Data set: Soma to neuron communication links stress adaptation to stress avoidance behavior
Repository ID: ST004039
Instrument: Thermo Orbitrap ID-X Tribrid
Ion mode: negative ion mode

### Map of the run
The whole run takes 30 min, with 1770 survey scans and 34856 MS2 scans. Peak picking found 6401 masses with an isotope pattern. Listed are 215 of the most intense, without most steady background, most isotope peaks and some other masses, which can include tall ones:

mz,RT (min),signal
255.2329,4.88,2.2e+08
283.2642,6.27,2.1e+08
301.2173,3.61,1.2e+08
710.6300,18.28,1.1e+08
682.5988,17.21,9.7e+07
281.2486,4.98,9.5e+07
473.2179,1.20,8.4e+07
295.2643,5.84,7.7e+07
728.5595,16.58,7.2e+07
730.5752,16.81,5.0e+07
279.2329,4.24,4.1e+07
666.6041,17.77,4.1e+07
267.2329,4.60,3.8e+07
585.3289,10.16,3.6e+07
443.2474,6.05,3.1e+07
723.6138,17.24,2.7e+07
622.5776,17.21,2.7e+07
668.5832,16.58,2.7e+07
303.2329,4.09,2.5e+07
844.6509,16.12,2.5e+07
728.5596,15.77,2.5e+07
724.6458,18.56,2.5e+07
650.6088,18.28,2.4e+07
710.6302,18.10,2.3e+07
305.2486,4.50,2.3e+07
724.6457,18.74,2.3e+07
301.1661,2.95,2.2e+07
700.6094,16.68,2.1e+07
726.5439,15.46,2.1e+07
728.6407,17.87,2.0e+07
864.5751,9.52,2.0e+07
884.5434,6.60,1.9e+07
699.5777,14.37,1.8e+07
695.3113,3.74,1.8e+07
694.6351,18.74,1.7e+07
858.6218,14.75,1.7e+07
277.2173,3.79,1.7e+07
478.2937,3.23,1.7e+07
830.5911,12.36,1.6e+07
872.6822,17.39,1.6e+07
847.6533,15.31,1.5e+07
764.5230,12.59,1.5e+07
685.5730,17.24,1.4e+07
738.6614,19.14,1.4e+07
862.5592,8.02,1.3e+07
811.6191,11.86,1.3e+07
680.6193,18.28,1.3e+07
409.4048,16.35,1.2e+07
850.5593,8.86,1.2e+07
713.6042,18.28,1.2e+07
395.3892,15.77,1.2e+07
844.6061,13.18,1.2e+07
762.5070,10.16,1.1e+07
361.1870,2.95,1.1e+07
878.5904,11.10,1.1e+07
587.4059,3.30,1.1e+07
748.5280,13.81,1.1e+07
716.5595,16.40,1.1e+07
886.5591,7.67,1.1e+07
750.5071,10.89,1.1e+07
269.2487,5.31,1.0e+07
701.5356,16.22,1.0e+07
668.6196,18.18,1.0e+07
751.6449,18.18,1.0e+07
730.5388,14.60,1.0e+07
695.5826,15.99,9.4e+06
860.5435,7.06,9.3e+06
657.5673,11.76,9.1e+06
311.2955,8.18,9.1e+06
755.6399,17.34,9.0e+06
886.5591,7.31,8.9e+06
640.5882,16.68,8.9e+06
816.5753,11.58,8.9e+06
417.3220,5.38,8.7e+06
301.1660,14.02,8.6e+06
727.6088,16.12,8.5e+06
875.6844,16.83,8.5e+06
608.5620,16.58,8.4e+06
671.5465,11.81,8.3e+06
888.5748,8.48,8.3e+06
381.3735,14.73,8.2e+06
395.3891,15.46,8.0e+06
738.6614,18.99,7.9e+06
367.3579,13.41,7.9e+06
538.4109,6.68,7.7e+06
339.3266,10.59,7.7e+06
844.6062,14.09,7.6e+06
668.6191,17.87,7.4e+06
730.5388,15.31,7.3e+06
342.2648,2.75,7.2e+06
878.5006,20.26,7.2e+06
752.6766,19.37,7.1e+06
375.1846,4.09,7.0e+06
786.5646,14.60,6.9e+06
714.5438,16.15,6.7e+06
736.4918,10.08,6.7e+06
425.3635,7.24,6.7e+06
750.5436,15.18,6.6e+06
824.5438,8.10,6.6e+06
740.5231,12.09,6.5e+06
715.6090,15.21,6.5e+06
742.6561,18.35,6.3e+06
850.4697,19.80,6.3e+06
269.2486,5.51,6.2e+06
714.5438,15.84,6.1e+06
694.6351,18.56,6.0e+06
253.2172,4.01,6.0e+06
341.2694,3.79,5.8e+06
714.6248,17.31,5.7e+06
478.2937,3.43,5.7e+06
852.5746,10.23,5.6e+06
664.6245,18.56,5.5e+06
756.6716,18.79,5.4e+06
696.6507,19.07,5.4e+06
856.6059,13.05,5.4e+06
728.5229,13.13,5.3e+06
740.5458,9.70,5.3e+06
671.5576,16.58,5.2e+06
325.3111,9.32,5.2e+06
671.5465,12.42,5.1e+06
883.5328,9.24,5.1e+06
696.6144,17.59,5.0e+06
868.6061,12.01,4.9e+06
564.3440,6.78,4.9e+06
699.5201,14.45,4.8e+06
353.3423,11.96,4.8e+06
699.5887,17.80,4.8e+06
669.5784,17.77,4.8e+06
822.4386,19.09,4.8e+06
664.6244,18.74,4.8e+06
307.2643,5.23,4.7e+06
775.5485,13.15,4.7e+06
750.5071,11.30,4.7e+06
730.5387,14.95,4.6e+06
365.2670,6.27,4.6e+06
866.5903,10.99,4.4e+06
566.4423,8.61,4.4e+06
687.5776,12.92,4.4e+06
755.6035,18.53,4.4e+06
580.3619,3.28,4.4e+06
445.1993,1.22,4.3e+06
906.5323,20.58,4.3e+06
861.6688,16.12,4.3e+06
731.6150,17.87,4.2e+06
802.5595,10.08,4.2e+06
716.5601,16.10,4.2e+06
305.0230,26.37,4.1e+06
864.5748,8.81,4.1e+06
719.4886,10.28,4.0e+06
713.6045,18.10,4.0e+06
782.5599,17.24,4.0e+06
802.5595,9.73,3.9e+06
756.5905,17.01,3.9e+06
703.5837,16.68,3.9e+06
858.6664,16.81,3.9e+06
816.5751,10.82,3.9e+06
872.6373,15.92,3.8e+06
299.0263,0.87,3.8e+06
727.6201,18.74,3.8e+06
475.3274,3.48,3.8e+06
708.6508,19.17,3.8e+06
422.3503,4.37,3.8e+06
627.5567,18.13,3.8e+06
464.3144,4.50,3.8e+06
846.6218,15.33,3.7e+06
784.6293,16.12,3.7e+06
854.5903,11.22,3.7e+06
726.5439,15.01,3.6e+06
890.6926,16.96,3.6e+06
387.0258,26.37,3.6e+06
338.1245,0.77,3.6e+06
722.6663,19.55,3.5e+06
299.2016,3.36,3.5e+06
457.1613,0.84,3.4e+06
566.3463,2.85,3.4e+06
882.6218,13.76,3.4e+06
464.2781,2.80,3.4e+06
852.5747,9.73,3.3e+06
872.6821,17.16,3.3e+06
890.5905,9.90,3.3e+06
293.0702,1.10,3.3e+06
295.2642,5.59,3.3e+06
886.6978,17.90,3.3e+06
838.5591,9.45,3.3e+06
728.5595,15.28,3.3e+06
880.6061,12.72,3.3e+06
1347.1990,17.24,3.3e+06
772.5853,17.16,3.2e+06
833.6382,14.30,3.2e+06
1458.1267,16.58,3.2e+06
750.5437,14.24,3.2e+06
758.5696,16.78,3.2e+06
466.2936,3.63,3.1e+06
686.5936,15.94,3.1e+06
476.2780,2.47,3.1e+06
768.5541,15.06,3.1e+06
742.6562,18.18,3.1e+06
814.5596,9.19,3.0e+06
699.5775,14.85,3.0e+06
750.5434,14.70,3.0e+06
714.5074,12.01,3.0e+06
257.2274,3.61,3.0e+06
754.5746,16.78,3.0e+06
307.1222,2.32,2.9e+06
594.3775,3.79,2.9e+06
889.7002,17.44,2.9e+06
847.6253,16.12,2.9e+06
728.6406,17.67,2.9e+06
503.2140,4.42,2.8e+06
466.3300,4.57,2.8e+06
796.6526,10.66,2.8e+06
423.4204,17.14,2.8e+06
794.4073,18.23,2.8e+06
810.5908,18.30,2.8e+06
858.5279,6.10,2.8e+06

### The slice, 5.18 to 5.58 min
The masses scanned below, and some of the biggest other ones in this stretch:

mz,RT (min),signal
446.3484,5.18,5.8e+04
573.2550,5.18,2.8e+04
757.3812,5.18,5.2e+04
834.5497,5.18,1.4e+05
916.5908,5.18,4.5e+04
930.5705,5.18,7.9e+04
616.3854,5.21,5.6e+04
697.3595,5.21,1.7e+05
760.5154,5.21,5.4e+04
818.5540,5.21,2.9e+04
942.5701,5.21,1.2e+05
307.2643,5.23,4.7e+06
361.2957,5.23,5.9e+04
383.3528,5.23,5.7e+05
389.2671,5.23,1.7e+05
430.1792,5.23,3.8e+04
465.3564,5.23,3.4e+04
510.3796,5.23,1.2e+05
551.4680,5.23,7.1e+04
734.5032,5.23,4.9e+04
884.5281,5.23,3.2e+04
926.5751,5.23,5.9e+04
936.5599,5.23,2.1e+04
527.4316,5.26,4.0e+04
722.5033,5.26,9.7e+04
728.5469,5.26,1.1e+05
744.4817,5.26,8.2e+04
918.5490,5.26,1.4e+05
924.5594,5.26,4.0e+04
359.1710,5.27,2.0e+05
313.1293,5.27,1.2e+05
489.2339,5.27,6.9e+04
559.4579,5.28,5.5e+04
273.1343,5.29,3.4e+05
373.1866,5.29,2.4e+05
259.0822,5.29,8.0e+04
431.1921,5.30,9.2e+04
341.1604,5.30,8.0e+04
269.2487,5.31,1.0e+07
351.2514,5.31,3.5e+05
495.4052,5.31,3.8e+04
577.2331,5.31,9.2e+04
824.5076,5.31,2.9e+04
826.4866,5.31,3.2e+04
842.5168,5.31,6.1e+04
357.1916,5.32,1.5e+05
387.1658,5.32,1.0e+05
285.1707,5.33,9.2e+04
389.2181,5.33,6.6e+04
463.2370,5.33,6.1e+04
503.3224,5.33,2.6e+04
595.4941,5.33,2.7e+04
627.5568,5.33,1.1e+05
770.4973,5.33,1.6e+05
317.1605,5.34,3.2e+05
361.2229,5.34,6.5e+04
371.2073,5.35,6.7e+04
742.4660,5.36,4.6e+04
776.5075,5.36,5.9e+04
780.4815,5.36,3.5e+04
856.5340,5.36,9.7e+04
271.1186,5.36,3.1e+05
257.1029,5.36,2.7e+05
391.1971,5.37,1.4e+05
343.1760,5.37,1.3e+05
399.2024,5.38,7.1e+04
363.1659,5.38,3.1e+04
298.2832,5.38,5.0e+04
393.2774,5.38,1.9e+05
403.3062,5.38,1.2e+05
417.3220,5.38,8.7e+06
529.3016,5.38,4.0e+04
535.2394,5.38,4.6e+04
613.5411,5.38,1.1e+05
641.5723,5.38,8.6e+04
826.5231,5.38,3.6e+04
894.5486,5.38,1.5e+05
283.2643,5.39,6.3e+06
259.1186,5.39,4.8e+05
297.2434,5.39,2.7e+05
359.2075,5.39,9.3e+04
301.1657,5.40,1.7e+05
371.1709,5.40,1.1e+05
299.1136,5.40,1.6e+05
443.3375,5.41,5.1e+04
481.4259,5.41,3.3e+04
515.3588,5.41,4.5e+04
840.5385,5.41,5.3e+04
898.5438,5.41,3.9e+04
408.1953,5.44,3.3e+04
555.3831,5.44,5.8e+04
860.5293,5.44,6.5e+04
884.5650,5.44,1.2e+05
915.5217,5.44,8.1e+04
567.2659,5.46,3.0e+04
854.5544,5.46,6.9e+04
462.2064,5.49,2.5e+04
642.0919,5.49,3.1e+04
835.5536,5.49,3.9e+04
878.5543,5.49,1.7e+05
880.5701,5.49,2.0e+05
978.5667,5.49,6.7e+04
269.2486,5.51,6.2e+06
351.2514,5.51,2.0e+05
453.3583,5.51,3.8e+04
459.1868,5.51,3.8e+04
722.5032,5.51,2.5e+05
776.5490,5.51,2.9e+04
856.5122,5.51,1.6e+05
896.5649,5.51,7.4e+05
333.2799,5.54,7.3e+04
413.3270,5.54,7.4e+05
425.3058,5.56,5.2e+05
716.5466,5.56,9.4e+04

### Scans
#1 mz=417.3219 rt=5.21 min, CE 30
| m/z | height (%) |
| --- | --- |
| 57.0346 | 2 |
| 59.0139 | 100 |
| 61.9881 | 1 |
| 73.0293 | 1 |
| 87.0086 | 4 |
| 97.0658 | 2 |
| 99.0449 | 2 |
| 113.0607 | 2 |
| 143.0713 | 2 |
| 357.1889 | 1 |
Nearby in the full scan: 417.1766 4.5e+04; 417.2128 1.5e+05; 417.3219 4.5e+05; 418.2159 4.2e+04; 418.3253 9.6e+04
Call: The ion is C23H45O6-. Confidence 0.97.
Peak formulas, by exact mass: m/z 59.0139 C2H3O2-; m/z 87.0086 C3H3O3-

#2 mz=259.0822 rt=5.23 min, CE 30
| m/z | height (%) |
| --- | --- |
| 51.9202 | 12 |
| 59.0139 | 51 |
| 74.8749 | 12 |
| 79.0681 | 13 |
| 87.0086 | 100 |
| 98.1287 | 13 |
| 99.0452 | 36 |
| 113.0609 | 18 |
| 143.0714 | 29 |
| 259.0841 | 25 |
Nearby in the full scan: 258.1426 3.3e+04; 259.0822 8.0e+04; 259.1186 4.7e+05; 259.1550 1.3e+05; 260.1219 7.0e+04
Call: The ion is C11H15O7-. Confidence 0.99.
Peak formulas, by exact mass: m/z 59.0139 C2H3O2-; m/z 87.0086 C3H3O3-; m/z 99.0452 C5H7O2-; m/z 113.0609 C6H9O2-; m/z 143.0714 C7H11O3-; m/z 259.0841 precursor

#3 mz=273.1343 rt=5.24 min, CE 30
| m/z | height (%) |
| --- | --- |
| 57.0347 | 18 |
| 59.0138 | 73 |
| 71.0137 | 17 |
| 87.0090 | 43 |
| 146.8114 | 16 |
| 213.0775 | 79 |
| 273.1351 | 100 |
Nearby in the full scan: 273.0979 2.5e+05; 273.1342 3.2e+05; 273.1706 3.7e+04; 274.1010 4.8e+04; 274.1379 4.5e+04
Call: The ion is C13H21O6-. Confidence 1.00.
Peak formulas, by exact mass: m/z 57.0347 C3H5O-; m/z 59.0138 C2H3O2-; m/z 71.0137 C3H3O2-; m/z 87.0090 C3H3O3-; m/z 213.0775 C10H13O5- (loss of C3H8O); m/z 273.1351 precursor

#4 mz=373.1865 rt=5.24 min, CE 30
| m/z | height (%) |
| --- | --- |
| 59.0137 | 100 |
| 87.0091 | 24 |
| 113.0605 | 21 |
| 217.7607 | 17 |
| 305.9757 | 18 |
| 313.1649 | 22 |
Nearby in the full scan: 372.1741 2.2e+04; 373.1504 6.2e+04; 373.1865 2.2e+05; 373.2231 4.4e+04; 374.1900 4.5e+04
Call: The ion is C18H29O8-. Confidence 0.98.
Peak formulas, by exact mass: m/z 59.0137 C2H3O2-; m/z 87.0091 C3H3O3-; m/z 113.0605 C6H9O2-; m/z 313.1649 C16H25O6- (loss of C2H4O2)

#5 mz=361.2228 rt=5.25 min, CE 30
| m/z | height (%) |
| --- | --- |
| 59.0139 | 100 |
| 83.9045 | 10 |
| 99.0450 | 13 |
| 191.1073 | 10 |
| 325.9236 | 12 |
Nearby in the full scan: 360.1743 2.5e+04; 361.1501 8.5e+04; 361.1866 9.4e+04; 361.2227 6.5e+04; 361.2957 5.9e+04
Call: The ion is C18H33O7-. Confidence 0.98.
Peak formulas, by exact mass: m/z 59.0139 C2H3O2-; m/z 99.0450 C5H7O2-; m/z 191.1073 C12H15O2-

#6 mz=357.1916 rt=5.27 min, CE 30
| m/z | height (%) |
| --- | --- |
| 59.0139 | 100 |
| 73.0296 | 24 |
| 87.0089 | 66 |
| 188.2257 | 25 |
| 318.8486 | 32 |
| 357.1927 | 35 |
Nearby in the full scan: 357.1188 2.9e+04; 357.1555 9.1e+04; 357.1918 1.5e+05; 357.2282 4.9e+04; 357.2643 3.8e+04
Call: The ion is C18H29O7-. Confidence 0.95.
Peak formulas, by exact mass: m/z 59.0139 C2H3O2-; m/z 73.0296 C3H5O2-; m/z 87.0089 C3H3O3-; m/z 357.1927 precursor

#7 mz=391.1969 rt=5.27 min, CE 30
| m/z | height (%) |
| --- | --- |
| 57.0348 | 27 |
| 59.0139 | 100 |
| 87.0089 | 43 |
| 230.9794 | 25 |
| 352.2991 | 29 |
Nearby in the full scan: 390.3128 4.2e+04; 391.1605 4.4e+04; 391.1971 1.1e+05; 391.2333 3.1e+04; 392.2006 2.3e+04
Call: The ion is C18H31O9-. Confidence 0.96.
Peak formulas, by exact mass: m/z 57.0348 C3H5O-; m/z 59.0139 C2H3O2-; m/z 87.0089 C3H3O3-

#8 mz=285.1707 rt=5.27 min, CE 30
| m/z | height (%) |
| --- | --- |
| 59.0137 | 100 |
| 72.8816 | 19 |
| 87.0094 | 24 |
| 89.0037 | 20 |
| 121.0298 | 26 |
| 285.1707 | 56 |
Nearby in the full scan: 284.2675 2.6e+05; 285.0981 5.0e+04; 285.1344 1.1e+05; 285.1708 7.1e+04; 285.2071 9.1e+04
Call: The ion is C15H25O5-. Confidence 0.90.
Peak formulas, by exact mass: m/z 59.0137 C2H3O2-; m/z 87.0094 C3H3O3-; m/z 121.0298 C7H5O2-; m/z 285.1707 precursor

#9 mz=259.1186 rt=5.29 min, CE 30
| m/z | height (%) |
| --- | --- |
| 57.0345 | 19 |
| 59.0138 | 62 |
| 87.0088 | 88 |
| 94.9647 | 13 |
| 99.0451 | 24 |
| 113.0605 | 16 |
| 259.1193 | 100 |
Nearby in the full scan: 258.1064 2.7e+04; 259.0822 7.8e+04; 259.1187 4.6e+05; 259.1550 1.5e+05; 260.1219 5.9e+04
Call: The ion is C12H19O6-. Confidence 1.00.
Peak formulas, by exact mass: m/z 57.0345 C3H5O-; m/z 59.0138 C2H3O2-; m/z 87.0088 C3H3O3-; m/z 99.0451 C5H7O2-; m/z 113.0605 C6H9O2-; m/z 259.1193 precursor

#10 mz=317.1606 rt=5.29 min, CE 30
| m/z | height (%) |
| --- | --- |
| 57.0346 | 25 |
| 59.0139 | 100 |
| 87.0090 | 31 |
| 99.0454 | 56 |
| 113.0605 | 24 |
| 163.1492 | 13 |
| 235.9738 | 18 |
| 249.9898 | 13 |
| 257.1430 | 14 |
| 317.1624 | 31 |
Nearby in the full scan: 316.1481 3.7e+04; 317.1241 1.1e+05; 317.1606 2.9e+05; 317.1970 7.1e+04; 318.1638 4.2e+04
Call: The ion is C15H25O7-. Confidence 0.92.
Peak formulas, by exact mass: m/z 57.0346 C3H5O-; m/z 59.0139 C2H3O2-; m/z 87.0090 C3H3O3-; m/z 99.0454 C5H7O2-; m/z 113.0605 C6H9O2-; m/z 163.1492 C12H19-; m/z 317.1624 precursor

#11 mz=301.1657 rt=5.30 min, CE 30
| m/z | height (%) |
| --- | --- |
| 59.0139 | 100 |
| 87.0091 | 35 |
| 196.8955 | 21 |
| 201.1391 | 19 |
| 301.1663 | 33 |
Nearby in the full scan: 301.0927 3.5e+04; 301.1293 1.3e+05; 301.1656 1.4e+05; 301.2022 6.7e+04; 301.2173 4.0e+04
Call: The ion is C15H25O6-. Confidence 0.94.
Peak formulas, by exact mass: m/z 59.0139 C2H3O2-; m/z 87.0091 C3H3O3-; m/z 301.1663 precursor

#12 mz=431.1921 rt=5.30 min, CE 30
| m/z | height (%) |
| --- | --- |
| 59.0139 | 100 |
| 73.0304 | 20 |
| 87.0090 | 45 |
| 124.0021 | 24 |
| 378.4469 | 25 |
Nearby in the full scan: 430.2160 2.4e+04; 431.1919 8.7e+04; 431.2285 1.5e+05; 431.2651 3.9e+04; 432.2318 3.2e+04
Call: The ion is C20H31O10-. Confidence 0.91.
Peak formulas, by exact mass: m/z 59.0139 C2H3O2-; m/z 73.0304 C3H5O2-; m/z 87.0090 C3H3O3-

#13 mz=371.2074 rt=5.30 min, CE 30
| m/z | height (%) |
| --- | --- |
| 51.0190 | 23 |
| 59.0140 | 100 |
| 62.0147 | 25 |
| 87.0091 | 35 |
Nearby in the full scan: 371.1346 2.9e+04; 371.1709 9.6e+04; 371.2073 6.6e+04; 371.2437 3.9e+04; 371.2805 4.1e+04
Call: The ion is C19H31O7-. Confidence 0.96.
Peak formulas, by exact mass: m/z 59.0140 C2H3O2-; m/z 87.0091 C3H3O3-

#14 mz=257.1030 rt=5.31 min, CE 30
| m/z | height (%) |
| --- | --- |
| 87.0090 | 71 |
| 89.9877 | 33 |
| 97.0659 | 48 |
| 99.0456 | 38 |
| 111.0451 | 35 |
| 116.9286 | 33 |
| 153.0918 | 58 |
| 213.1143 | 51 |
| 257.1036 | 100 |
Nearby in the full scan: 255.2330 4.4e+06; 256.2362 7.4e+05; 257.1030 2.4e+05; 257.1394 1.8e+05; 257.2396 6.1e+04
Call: The ion is C12H17O6-. Confidence 0.93.
Peak formulas, by exact mass: m/z 87.0090 C3H3O3-; m/z 97.0659 C6H9O-; m/z 99.0456 C5H7O2-; m/z 111.0451 C6H7O2-; m/z 153.0918 C9H13O2-; m/z 257.1036 precursor

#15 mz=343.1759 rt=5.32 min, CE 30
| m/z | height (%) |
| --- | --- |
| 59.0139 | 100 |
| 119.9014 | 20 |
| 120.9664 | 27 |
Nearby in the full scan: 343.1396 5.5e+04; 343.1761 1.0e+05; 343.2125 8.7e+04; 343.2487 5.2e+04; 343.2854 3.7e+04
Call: The ion is C17H27O7-. Confidence 0.92.
Peak formulas, by exact mass: m/z 59.0139 C2H3O2-

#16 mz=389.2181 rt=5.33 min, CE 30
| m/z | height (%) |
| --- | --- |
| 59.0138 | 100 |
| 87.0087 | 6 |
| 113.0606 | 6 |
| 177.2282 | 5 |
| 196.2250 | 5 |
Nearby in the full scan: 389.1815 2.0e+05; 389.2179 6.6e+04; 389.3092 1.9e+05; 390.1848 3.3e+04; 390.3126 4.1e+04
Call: The ion is C19H33O8-. Confidence 0.95.
Peak formulas, by exact mass: m/z 59.0138 C2H3O2-; m/z 87.0087 C3H3O3-; m/z 113.0606 C6H9O2-

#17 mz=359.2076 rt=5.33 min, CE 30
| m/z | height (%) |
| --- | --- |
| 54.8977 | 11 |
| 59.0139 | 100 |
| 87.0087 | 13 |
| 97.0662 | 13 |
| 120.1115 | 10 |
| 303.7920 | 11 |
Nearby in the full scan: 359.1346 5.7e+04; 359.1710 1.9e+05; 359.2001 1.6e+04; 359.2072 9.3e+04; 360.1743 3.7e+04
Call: The ion is C18H31O7-. Confidence 0.98.
Peak formulas, by exact mass: m/z 59.0139 C2H3O2-; m/z 87.0087 C3H3O3-; m/z 97.0662 C6H9O-

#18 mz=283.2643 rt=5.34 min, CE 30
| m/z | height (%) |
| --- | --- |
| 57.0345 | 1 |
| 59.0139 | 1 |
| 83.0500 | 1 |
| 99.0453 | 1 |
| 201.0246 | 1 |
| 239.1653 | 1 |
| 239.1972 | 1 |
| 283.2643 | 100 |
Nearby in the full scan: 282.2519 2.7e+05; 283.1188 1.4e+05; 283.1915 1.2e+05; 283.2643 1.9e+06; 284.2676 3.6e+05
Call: Likely formula C18H36O2 ([M-H]-, ion C18H35O2-). Confidence 0.96.
Peak formulas, by exact mass: m/z 57.0345 C3H5O-; m/z 59.0139 C2H3O2-; m/z 83.0500 C5H7O-; m/z 99.0453 C5H7O2-; m/z 283.2643 precursor

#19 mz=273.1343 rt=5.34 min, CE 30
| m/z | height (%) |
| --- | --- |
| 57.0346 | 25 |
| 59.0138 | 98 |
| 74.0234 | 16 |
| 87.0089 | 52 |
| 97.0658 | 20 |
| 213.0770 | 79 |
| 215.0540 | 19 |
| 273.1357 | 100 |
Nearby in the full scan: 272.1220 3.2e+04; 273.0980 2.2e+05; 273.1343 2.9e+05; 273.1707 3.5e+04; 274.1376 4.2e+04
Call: The ion is C13H21O6-. Confidence 1.00.
Peak formulas, by exact mass: m/z 57.0346 C3H5O-; m/z 59.0138 C2H3O2-; m/z 87.0089 C3H3O3-; m/z 97.0658 C6H9O-; m/z 213.0770 C10H13O5- (loss of C3H8O); m/z 273.1357 precursor

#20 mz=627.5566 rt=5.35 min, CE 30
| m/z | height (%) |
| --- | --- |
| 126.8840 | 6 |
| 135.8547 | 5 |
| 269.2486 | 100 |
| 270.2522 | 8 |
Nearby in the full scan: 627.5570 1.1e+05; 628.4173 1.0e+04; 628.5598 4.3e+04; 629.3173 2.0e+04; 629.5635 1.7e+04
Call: The ion is C38H75O6-. Confidence 0.96.
Peak formulas, by exact mass: m/z 269.2486 C17H33O2-

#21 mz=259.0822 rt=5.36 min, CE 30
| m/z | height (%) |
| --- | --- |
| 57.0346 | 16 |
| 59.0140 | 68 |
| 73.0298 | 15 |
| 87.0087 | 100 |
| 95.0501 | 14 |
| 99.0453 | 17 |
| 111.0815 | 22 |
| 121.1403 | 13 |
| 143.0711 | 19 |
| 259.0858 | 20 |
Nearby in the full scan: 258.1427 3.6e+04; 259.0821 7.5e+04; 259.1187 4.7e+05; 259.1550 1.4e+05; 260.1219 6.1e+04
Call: The ion is C11H15O7-. Confidence 0.99.
Peak formulas, by exact mass: m/z 57.0346 C3H5O-; m/z 59.0140 C2H3O2-; m/z 73.0298 C3H5O2-; m/z 87.0087 C3H3O3-; m/z 95.0501 C6H7O-; m/z 99.0453 C5H7O2-; m/z 111.0815 C7H11O-; m/z 143.0711 C7H11O3-

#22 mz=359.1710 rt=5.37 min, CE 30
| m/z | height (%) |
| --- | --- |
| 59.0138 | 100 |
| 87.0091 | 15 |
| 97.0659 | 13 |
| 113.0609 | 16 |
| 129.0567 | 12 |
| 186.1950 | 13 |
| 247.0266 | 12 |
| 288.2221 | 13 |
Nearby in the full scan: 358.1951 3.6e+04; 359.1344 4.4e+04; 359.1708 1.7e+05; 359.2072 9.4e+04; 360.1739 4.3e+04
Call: The ion is C17H27O8-. Confidence 0.98.
Peak formulas, by exact mass: m/z 59.0138 C2H3O2-; m/z 87.0091 C3H3O3-; m/z 97.0659 C6H9O-; m/z 113.0609 C6H9O2-

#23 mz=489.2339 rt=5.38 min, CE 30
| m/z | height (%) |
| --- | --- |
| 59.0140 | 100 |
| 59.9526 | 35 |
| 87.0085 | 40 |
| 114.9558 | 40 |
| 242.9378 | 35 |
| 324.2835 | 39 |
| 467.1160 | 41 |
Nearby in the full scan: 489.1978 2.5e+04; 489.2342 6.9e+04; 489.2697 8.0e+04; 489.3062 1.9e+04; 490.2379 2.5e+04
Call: Best ion formula, uncertain: C23H37O11-. This scan alone may not settle the call. Some main peaks are unassigned, so the spectrum may be mixed. The spectrum may be mixed.

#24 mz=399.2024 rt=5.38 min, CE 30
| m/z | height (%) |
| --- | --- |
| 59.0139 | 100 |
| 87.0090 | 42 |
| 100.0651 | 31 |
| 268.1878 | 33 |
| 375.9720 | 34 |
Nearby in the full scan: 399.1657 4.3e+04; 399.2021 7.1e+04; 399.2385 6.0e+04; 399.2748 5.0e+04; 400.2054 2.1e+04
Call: Best ion formula, uncertain: C20H31O8-. Confidence 0.72. The spectrum may be mixed.
Peak formulas, by exact mass: m/z 59.0139 C2H3O2-; m/z 87.0090 C3H3O3-

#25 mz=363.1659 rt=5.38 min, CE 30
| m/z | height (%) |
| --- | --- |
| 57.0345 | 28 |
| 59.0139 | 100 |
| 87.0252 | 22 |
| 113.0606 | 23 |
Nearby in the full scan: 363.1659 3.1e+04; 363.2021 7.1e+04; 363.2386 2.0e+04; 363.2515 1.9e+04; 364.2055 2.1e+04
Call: Best ion formula, uncertain: C16H27O9-. Confidence 0.78. The spectrum may be mixed.
Peak formulas, by exact mass: m/z 57.0345 C3H5O-; m/z 59.0139 C2H3O2-; m/z 113.0606 C6H9O2-

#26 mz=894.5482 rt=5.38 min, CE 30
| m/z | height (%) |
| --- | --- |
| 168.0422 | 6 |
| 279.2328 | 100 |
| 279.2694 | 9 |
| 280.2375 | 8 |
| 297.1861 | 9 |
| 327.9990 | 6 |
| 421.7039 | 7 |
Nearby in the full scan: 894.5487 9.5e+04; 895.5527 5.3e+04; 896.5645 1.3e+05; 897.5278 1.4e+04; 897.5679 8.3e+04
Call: Likely formula C47H80NO10P ([M+HCOO]-, ion C48H81NO12P-). Confidence 0.83.
Peak formulas, by exact mass: m/z 168.0422 C4H11NO4P-; m/z 279.2328 C18H31O2-; m/z 279.2694 C19H35O-; m/z 297.1861 C20H25O2-

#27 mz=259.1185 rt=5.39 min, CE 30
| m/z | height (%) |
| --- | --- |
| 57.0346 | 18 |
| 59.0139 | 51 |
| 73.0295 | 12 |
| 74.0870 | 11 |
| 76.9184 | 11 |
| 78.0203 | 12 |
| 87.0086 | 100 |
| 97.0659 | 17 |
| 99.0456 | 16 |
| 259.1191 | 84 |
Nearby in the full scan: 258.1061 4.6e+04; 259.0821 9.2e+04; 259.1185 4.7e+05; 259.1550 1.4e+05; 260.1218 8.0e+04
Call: The ion is C12H19O6-. Confidence 1.00.
Peak formulas, by exact mass: m/z 57.0346 C3H5O-; m/z 59.0139 C2H3O2-; m/z 73.0295 C3H5O2-; m/z 87.0086 C3H3O3-; m/z 97.0659 C6H9O-; m/z 99.0456 C5H7O2-; m/z 259.1191 precursor

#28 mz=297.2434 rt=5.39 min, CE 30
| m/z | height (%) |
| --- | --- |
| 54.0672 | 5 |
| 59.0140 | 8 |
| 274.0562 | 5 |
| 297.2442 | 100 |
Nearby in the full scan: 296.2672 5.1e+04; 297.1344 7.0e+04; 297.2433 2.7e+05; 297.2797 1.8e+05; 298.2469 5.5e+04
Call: The ion is C18H33O3-. The spectrum may be mixed.

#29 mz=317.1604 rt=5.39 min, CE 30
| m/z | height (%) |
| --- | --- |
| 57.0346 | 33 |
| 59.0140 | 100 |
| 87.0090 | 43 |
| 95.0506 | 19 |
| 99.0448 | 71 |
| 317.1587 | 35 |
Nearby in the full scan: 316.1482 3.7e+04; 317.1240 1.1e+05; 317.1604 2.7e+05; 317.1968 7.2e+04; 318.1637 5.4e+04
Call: Best ion formula, uncertain: C15H25O7-. Confidence 0.69.
Peak formulas, by exact mass: m/z 57.0346 C3H5O-; m/z 59.0140 C2H3O2-; m/z 87.0090 C3H3O3-; m/z 95.0506 C6H7O-; m/z 99.0448 C5H7O2-; m/z 317.1587 precursor

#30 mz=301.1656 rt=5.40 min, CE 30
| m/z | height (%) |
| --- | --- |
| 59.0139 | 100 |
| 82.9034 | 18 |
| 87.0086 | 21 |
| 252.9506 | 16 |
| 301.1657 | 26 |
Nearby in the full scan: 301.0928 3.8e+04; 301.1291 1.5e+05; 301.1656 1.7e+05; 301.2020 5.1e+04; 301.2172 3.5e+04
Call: The ion is C15H25O6-. Confidence 0.97.
Peak formulas, by exact mass: m/z 59.0139 C2H3O2-; m/z 87.0086 C3H3O3-; m/z 301.1657 precursor

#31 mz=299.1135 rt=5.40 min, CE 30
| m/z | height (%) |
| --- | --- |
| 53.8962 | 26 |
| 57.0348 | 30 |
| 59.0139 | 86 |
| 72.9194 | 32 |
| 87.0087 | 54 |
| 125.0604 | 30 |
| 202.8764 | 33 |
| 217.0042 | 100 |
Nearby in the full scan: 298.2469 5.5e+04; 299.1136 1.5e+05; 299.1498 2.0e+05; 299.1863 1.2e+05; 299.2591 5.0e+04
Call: Best ion formula, uncertain: C14H19O7-. Confidence 0.51. The spectrum may be mixed.
Peak formulas, by exact mass: m/z 57.0348 C3H5O-; m/z 59.0139 C2H3O2-; m/z 87.0087 C3H3O3-; m/z 125.0604 C7H9O2-

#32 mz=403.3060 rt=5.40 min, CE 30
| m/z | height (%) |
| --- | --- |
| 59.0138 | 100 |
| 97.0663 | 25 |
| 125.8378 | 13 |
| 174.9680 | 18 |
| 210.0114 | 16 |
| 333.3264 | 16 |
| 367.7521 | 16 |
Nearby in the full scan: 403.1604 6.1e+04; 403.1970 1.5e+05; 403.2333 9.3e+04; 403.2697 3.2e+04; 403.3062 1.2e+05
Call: Elutes with scan 1, and the two masses fit one molecule, C21H42O4, as [M+CH3COO]- there and [M+HCOO]- here. That would make the ion C22H43O6-.
Peak formulas, by exact mass: m/z 59.0138 C2H3O2-; m/z 97.0663 C6H9O-

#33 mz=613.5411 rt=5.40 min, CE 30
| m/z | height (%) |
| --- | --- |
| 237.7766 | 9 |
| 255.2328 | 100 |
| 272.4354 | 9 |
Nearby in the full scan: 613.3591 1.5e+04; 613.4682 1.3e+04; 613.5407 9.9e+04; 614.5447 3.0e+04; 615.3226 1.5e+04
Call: Best ion formula, uncertain: C37H73O6-.
Peak formulas, by exact mass: m/z 255.2328 C16H31O2-

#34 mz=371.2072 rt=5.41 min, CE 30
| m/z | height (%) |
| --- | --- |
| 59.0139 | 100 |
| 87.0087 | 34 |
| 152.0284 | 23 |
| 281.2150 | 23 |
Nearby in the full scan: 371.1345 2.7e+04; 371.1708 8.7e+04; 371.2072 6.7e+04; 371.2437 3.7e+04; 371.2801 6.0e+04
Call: The ion is C19H31O7-. Confidence 0.91.
Peak formulas, by exact mass: m/z 59.0139 C2H3O2-; m/z 87.0087 C3H3O3-

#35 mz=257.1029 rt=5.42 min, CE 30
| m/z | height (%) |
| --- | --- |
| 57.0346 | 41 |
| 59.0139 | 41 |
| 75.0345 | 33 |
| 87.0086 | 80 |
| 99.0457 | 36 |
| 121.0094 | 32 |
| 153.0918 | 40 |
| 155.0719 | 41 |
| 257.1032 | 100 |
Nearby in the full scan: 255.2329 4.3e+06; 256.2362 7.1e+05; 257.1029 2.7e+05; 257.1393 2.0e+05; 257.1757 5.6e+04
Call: The ion is C12H17O6-. Confidence 0.99.
Peak formulas, by exact mass: m/z 57.0346 C3H5O-; m/z 59.0139 C2H3O2-; m/z 87.0086 C3H3O3-; m/z 99.0457 C5H7O2-; m/z 153.0918 C9H13O2-; m/z 155.0719 C8H11O3-; m/z 257.1032 precursor

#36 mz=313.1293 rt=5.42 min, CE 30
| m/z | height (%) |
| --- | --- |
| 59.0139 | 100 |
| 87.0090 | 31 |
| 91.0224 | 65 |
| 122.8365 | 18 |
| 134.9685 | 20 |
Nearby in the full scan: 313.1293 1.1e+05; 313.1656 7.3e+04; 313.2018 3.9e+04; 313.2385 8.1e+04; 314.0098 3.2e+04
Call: The ion is C15H21O7-. This ion alone may not settle the call. Confidence 0.95.
Peak formulas, by exact mass: m/z 59.0139 C2H3O2-; m/z 87.0090 C3H3O3-

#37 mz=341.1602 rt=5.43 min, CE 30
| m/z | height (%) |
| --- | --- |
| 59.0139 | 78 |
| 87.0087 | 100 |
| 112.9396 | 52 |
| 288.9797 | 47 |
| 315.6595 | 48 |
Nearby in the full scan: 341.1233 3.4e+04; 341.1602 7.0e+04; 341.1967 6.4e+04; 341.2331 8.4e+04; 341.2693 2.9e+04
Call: The ion is C17H25O7-. Confidence 0.95.
Peak formulas, by exact mass: m/z 59.0139 C2H3O2-; m/z 87.0087 C3H3O3-

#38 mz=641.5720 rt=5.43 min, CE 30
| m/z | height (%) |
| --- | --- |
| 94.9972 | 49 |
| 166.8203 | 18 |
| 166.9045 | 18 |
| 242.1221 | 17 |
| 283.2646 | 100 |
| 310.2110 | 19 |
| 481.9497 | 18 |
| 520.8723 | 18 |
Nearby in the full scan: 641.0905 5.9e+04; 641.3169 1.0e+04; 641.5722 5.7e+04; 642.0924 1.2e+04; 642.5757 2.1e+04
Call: Best ion formula, uncertain: C39H77O6-. The spectrum may be mixed.

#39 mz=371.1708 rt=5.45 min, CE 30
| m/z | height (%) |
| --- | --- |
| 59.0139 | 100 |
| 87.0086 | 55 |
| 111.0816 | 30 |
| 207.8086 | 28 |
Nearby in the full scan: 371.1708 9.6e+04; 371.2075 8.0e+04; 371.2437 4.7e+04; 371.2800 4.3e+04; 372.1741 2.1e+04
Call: The ion is C18H27O8-. Confidence 0.97.
Peak formulas, by exact mass: m/z 59.0139 C2H3O2-; m/z 87.0086 C3H3O3-; m/z 111.0816 C7H11O-

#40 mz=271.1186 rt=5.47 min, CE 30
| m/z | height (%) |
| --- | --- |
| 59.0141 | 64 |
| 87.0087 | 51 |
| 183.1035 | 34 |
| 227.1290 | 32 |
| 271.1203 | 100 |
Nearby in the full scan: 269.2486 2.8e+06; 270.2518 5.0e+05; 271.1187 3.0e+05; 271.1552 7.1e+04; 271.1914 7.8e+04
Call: The ion is C13H19O6-. Confidence 0.99.
Peak formulas, by exact mass: m/z 59.0141 C2H3O2-; m/z 87.0087 C3H3O3-; m/z 183.1035 C10H15O3- (loss of C3H4O3); m/z 227.1290 C12H19O4- (loss of CO2); m/z 271.1203 precursor

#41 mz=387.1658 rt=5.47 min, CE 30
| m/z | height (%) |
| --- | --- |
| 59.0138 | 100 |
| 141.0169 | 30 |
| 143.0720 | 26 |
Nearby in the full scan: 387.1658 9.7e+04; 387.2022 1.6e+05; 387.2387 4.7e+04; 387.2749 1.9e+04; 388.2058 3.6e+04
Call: The ion is C18H27O9-. Confidence 0.91.
Peak formulas, by exact mass: m/z 59.0138 C2H3O2-; m/z 143.0720 C7H11O3-

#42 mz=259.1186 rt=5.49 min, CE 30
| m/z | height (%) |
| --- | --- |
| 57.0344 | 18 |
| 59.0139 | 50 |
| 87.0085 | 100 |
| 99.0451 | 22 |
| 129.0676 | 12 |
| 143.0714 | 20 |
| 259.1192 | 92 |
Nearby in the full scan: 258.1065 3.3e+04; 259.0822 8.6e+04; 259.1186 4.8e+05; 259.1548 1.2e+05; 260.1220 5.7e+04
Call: The ion is C12H19O6-. Confidence 1.00.
Peak formulas, by exact mass: m/z 57.0344 C3H5O-; m/z 59.0139 C2H3O2-; m/z 87.0085 C3H3O3-; m/z 99.0451 C5H7O2-; m/z 143.0714 C7H11O3-; m/z 259.1192 precursor

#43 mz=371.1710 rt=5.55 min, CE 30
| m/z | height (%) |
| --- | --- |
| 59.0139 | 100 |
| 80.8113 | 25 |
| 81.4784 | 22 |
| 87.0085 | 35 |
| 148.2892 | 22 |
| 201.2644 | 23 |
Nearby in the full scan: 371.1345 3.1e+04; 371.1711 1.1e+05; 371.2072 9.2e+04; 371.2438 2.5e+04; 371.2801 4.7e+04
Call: The ion is C18H27O8-. Confidence 0.99. The spectrum may be mixed.
Peak formulas, by exact mass: m/z 59.0139 C2H3O2-; m/z 87.0085 C3H3O3-

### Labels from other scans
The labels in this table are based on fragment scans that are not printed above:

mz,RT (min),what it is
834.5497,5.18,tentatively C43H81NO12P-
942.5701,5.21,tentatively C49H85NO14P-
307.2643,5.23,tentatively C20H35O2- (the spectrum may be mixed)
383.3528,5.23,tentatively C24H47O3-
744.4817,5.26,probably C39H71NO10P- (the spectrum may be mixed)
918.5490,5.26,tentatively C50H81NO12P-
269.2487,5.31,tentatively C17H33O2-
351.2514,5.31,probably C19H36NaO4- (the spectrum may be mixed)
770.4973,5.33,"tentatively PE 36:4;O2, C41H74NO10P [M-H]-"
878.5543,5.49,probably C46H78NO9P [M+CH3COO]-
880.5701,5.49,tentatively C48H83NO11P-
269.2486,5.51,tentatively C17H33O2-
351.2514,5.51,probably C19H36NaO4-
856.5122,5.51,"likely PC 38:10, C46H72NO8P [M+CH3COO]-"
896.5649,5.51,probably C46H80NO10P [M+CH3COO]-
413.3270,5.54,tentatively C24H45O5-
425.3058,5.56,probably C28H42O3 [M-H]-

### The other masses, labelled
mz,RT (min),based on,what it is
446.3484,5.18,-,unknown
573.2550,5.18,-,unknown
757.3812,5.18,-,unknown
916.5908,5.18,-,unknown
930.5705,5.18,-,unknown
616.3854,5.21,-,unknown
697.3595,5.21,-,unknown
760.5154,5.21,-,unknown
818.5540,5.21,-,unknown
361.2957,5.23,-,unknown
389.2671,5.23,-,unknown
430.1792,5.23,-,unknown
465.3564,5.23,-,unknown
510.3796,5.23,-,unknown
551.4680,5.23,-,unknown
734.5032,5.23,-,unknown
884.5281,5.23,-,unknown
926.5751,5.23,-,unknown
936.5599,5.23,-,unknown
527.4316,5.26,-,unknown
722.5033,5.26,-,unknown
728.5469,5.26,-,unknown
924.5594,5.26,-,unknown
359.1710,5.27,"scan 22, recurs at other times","C17H27O8- (perhaps background, or a peak's tail)"
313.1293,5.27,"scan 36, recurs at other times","probably C15H21O7- (perhaps background, or a peak's tail)"
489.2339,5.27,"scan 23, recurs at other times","tentatively C23H37O11- (the spectrum may be mixed) (perhaps background, or a peak's tail)"
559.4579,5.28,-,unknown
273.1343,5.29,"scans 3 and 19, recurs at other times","C13H21O6- (perhaps background, or a peak's tail)"
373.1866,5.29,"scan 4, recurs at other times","C18H29O8- (perhaps background, or a peak's tail)"
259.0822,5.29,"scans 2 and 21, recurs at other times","C11H15O7- (perhaps background, or a peak's tail)"
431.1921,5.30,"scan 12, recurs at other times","C20H31O10- (perhaps background, or a peak's tail)"
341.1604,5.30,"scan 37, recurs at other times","C17H25O7- (perhaps background, or a peak's tail)"
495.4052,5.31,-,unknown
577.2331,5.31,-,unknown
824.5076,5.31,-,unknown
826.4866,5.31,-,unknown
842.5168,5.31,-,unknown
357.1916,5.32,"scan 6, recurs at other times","C18H29O7- (perhaps background, or a peak's tail)"
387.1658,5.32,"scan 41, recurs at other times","C18H27O9- (perhaps background, or a peak's tail)"
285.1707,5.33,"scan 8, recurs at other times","C15H25O5- (perhaps background, or a peak's tail)"
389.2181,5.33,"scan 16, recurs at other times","C19H33O8- (perhaps background, or a peak's tail)"
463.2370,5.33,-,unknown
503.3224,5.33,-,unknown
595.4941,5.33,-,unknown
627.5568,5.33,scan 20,C38H75O6-
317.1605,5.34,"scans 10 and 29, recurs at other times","C15H25O7- (perhaps background, or a peak's tail)"
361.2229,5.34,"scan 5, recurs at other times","C18H33O7- (perhaps background, or a peak's tail)"
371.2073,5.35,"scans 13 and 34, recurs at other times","C19H31O7- (perhaps background, or a peak's tail)"
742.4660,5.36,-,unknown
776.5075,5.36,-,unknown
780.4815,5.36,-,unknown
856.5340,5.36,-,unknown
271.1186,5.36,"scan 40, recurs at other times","C13H19O6- (perhaps background, or a peak's tail)"
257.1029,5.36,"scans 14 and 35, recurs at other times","C12H17O6- (perhaps background, or a peak's tail)"
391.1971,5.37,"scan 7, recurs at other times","C18H31O9- (perhaps background, or a peak's tail)"
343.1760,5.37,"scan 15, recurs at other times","C17H27O7- (perhaps background, or a peak's tail)"
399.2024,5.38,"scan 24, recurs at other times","tentatively C20H31O8- (the spectrum may be mixed) (perhaps background, or a peak's tail)"
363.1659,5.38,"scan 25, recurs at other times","tentatively C16H27O9- (the spectrum may be mixed) (perhaps background, or a peak's tail)"
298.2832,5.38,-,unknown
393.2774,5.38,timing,probably [M+Cl]- of the molecule that gives 417.3220 (C21H42O4)
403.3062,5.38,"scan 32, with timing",probably [M+HCOO]- of the molecule that gives 417.3220 (C21H42O4)
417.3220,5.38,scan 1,"C23H45O6-, which with 403.3062 and 393.2774 fits [M+CH3COO]- of C21H42O4"
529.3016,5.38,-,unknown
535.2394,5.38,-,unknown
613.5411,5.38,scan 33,tentatively C37H73O6-
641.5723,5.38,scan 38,tentatively C39H77O6- (the spectrum may be mixed)
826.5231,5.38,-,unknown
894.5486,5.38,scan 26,probably C47H80NO10P [M+HCOO]-
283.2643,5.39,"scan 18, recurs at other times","probably C18H36O2 [M-H]- (perhaps background, or a peak's tail)"
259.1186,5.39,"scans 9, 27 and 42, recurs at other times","C12H19O6- (perhaps background, or a peak's tail)"
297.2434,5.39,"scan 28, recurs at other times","probably C18H33O3- (the spectrum may be mixed) (perhaps background, or a peak's tail)"
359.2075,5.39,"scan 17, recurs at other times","C18H31O7- (perhaps background, or a peak's tail)"
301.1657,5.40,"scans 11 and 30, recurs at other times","C15H25O6- (perhaps background, or a peak's tail)"
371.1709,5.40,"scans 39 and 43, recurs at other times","C18H27O8- (perhaps background, or a peak's tail)"
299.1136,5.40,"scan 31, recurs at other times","tentatively C14H19O7- (the spectrum may be mixed) (perhaps background, or a peak's tail)"
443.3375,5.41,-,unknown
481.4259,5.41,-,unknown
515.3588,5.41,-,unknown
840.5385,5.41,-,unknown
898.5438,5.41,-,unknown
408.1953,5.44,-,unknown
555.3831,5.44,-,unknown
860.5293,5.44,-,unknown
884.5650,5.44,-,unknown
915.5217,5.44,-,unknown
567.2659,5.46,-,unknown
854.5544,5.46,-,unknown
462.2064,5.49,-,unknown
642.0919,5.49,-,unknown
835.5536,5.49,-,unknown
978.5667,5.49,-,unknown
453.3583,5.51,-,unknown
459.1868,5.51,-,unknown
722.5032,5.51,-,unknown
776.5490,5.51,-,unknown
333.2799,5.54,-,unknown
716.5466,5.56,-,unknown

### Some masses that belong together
- At 5.38 min, 3 masses probably come from one molecule, C21H42O4: 417.3220 [M+CH3COO]-, 403.3062 [M+HCOO]- and 393.2774 [M+Cl]-.